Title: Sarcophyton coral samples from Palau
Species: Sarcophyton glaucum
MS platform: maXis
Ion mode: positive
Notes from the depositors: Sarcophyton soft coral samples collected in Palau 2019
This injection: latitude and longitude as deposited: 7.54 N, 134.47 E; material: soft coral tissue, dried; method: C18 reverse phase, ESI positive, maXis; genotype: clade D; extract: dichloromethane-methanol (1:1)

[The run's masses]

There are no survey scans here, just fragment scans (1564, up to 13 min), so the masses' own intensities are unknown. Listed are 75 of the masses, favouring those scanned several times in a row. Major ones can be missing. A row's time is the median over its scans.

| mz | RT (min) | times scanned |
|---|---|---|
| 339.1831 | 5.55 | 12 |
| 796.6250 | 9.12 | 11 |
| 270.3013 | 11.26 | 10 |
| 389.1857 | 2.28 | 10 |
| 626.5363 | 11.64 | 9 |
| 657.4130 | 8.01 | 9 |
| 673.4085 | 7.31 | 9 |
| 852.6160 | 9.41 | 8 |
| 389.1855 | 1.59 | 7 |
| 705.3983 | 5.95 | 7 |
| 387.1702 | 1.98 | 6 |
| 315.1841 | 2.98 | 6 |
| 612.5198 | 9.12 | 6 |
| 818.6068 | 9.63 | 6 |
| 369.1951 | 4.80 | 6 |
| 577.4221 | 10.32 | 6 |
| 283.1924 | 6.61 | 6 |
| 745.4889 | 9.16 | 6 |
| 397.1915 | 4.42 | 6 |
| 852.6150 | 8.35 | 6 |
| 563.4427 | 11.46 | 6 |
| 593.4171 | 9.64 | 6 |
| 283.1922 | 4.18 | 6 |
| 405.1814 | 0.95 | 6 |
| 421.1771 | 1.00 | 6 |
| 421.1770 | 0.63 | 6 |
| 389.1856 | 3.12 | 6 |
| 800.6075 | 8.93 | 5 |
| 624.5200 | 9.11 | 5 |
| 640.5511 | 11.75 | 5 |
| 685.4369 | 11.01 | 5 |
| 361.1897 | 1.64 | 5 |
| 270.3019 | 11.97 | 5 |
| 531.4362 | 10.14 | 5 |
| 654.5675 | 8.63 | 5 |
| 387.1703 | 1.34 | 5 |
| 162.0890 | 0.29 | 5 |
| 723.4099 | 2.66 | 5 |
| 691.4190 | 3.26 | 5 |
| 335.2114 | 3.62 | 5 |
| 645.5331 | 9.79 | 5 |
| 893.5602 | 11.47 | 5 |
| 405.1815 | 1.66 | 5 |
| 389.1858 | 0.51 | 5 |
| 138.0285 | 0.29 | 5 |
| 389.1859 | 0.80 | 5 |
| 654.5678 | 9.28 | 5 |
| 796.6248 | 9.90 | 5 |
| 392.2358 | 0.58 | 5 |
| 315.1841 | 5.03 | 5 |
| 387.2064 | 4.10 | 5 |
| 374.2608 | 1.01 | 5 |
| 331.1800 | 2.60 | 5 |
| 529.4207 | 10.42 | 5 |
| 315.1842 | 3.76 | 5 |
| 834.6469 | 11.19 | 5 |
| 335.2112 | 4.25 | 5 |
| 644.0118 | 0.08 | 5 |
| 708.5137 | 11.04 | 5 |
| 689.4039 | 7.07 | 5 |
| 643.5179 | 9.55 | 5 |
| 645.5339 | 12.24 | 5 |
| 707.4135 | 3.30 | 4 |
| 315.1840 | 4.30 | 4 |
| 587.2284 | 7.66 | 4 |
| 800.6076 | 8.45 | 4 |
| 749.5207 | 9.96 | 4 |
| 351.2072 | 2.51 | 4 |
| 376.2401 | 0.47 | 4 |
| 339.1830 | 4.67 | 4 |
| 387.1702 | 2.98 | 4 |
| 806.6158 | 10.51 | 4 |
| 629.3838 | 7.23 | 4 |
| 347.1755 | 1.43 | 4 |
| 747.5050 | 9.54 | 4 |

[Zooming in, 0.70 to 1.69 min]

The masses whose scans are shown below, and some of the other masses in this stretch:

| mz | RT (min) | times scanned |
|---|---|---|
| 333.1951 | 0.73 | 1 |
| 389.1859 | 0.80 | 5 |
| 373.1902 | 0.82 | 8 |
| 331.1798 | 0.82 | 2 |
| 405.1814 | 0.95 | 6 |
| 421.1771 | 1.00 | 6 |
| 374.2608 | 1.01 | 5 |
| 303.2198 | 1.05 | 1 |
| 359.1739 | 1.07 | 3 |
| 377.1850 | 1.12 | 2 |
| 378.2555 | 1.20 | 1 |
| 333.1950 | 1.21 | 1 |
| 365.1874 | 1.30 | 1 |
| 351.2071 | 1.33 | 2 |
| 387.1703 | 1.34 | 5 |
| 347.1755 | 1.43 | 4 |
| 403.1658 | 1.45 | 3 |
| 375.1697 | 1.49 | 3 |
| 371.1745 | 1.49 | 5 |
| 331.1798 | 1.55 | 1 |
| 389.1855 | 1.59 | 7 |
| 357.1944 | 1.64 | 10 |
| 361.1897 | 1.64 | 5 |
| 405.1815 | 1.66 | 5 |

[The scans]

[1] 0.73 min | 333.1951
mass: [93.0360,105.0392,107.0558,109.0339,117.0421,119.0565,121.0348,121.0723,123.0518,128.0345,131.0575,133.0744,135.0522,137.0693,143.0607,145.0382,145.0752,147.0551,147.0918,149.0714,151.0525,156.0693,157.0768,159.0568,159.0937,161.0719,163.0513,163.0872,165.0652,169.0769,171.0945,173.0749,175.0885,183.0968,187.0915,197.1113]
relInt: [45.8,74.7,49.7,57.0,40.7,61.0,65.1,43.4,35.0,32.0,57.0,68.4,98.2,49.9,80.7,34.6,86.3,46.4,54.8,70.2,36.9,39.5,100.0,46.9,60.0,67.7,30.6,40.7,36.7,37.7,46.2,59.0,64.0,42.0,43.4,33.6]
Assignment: Fragments with one fitting formula: 147.0918 C9H11N2+, 143.0607 C9H7N2+, 128.0345 C5H6NO3+.

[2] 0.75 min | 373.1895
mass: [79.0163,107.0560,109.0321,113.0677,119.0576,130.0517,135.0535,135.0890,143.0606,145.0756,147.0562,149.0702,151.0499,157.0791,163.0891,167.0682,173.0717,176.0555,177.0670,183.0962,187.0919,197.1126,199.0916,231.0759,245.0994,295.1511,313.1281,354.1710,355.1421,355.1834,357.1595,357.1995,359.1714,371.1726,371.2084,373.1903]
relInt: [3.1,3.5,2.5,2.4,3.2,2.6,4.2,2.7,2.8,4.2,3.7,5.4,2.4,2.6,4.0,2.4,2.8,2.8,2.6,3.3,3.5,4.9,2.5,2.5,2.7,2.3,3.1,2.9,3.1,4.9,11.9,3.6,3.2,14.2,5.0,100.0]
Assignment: Fragments with one fitting formula: 145.0756 C9H9N2+, 143.0606 C9H7N2+.

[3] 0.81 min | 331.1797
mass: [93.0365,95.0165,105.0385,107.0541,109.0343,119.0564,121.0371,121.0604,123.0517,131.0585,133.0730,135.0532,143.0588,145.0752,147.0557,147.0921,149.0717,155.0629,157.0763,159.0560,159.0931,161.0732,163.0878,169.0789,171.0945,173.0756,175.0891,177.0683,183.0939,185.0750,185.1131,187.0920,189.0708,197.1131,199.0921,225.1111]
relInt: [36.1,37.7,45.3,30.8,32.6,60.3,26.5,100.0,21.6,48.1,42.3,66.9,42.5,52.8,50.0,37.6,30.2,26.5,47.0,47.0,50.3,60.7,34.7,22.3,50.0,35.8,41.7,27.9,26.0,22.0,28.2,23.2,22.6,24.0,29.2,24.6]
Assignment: Fragments with one fitting formula: 147.0921 C9H11N2+.

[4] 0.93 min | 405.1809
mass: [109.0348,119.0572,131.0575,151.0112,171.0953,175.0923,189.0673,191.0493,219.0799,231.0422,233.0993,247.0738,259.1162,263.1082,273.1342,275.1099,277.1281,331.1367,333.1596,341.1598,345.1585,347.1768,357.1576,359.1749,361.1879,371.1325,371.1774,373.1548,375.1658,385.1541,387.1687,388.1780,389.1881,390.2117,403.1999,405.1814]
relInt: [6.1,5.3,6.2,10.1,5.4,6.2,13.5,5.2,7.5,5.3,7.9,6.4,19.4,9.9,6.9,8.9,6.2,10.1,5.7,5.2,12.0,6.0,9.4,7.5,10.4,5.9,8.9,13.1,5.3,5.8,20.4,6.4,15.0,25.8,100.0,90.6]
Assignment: Losses from the precursor: H2O to 387.1687, CH4O to 373.1548, C2H4O2 to 345.1585. Tentative composition C24H25N2O4+. This scan alone may not settle the call.

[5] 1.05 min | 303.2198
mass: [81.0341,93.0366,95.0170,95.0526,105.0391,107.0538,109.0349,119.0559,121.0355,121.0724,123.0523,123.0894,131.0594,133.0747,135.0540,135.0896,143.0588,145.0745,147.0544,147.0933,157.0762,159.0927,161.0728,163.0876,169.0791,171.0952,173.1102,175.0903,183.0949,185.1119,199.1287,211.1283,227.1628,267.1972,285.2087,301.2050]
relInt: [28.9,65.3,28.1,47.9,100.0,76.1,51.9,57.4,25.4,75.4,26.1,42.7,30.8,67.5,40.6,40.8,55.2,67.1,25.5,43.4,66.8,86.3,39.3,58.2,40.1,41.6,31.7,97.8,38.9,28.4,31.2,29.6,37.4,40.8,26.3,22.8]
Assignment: Losses from the precursor: H2O to 285.2087, 2 H2O to 267.1972. Fragments with one fitting formula: 81.0341 C5H5O+.

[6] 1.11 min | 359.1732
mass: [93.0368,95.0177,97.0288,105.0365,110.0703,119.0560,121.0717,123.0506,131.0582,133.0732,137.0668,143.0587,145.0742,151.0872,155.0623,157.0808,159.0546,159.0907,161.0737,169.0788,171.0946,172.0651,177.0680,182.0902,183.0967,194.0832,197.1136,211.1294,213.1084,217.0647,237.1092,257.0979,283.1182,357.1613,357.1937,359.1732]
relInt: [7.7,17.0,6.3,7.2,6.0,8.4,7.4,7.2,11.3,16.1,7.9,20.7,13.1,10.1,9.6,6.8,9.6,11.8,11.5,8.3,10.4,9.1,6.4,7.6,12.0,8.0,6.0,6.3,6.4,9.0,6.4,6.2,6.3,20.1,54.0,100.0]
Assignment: Fragments with one fitting formula: 151.0872 C8H11N2O+, 97.0288 C5H5O2+.

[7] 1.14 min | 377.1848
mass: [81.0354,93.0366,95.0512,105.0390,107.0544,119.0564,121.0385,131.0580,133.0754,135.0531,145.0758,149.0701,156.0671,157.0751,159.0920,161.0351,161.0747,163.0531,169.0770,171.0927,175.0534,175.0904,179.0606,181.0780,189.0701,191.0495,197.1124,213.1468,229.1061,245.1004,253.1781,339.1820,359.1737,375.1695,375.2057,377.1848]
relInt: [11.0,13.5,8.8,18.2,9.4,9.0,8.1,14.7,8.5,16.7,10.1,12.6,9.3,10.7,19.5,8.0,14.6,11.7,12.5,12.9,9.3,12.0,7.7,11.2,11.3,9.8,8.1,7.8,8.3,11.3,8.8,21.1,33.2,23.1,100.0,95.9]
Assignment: Losses from the precursor: H2O to 359.1737. Fragments with one fitting formula: 145.0758 C9H9N2+.

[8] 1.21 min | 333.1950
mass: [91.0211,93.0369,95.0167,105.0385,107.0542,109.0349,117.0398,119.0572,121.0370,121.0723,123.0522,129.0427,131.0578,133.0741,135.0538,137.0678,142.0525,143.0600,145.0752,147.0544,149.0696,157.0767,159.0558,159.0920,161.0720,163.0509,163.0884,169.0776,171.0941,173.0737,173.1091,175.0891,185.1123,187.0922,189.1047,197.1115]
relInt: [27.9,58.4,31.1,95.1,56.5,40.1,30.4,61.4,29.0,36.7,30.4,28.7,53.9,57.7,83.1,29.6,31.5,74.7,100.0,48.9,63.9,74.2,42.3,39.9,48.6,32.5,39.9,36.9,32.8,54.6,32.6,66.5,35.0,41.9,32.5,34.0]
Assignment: Fragments with one fitting formula: 143.0600 C9H7N2+.

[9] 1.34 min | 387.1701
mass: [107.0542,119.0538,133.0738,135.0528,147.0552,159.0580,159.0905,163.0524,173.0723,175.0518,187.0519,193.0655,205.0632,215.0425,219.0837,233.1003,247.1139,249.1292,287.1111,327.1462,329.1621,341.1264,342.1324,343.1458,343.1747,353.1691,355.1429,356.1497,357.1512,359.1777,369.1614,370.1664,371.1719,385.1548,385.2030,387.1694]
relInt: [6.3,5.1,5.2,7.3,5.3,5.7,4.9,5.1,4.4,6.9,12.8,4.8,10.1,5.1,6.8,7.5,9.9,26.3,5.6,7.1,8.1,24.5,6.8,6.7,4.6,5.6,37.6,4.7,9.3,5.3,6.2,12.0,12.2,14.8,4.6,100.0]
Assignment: Losses from the precursor: CH4O to 355.1429, C2H6O to 341.1264.

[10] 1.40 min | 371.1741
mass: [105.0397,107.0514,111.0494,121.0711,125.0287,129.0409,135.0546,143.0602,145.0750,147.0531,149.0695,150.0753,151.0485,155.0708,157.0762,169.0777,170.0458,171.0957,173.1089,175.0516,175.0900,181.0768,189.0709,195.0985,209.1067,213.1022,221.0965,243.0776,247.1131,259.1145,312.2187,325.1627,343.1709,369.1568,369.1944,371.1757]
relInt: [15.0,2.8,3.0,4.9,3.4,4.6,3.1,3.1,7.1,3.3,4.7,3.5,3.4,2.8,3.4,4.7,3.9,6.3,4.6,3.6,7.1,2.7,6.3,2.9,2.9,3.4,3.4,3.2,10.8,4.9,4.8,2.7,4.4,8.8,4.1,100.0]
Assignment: Fragments with one fitting formula: 155.0708 C8H11O3+, 143.0602 C9H7N2+.

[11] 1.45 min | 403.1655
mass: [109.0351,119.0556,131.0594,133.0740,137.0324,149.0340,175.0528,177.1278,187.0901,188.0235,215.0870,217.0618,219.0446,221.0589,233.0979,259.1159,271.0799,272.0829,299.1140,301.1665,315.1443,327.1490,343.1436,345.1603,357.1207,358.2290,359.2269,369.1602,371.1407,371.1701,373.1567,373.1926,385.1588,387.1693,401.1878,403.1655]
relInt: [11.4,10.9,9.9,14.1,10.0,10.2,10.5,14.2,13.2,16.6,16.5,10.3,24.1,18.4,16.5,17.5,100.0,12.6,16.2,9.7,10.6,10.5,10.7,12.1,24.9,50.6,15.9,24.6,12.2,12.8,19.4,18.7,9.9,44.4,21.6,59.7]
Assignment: Losses from the precursor: C2H4O2 to 343.1436.

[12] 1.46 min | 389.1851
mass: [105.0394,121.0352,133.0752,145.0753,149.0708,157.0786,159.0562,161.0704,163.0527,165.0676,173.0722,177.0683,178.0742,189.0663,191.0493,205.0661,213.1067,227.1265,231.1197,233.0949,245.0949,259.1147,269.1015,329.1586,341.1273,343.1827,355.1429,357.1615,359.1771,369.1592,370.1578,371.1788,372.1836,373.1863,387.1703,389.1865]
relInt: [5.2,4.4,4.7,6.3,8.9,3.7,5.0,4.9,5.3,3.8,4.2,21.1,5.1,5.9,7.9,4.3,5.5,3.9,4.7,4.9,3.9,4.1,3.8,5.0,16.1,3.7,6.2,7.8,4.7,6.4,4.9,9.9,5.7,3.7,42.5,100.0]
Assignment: Tentative composition C19H26ClN6O+. This scan alone may not settle the call.

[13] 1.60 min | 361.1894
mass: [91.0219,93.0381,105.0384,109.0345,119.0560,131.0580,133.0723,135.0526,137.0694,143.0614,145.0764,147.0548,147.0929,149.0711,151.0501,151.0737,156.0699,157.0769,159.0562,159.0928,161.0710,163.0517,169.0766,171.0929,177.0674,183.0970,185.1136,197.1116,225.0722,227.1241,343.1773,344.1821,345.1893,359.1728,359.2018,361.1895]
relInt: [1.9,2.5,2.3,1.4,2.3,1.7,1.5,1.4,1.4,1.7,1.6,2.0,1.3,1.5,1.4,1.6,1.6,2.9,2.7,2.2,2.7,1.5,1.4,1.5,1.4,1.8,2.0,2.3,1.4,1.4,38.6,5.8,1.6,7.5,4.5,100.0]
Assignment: Losses from the precursor: H2O to 343.1773. Assigned ions: 343.1773 C21H24N2NaO+, 161.0710 C9H9N2O+, 159.0562 C9H7N2O+, 151.0737 C7H12NaO2+, 147.0548 C8H7N2O+, 145.0764 C9H9N2+. Tentative composition C21H26N2NaO2+. Confidence 0.51.

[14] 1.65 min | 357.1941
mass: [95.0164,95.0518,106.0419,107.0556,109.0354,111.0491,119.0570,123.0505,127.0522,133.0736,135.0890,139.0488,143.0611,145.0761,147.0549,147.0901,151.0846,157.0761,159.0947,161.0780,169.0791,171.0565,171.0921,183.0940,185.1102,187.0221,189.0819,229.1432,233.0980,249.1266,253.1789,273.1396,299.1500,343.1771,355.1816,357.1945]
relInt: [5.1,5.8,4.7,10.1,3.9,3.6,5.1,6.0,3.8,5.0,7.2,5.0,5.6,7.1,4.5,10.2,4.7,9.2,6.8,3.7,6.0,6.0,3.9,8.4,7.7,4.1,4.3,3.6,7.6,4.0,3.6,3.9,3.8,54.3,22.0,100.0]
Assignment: Fragments with one fitting formula: 171.0921 C11H11N2+, 145.0761 C9H9N2+.

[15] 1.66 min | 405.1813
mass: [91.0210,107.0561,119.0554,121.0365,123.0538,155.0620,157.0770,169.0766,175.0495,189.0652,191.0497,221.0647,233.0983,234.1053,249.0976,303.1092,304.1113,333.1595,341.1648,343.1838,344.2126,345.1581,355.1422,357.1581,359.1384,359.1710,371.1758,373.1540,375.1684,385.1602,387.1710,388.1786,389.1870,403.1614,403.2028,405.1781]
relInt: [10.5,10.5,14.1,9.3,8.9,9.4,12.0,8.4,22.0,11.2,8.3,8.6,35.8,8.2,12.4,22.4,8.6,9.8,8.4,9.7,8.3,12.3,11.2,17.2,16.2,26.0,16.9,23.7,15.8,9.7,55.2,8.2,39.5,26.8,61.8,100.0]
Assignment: Losses from the precursor: H2O to 387.1710, CH4O to 373.1540, C2H6O to 359.1384, CH2O2 + H2O to 341.1648. Fragments with one fitting formula: 169.0766 C11H9N2+.

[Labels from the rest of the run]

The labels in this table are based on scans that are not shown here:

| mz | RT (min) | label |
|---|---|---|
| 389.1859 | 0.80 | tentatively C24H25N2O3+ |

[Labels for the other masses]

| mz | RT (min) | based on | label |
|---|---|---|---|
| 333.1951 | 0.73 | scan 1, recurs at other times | unlabelled (perhaps background, or a peak's tail) |
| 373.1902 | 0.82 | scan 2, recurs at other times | unlabelled (perhaps background, or a peak's tail) |
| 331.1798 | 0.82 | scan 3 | unlabelled |
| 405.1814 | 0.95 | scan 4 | tentatively C24H25N2O4+ |
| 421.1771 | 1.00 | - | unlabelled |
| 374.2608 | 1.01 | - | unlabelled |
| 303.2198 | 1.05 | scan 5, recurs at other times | unlabelled (perhaps background, or a peak's tail) |
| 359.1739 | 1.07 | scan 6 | unlabelled |
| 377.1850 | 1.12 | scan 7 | unlabelled |
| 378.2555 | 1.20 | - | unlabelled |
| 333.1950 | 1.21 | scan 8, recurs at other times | unlabelled (perhaps background, or a peak's tail) |
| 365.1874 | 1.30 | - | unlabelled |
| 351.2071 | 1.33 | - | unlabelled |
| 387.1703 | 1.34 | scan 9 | unlabelled |
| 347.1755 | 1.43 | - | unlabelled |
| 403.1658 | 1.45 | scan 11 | unlabelled |
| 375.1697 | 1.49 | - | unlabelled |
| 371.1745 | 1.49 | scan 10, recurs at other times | unlabelled (perhaps background, or a peak's tail) |
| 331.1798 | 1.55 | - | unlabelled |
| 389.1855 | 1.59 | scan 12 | tentatively C19H26ClN6O+ |
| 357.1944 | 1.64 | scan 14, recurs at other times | unlabelled (perhaps background, or a peak's tail) |
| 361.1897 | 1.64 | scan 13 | tentatively C21H26N2NaO2+ |
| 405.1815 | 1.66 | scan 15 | unlabelled |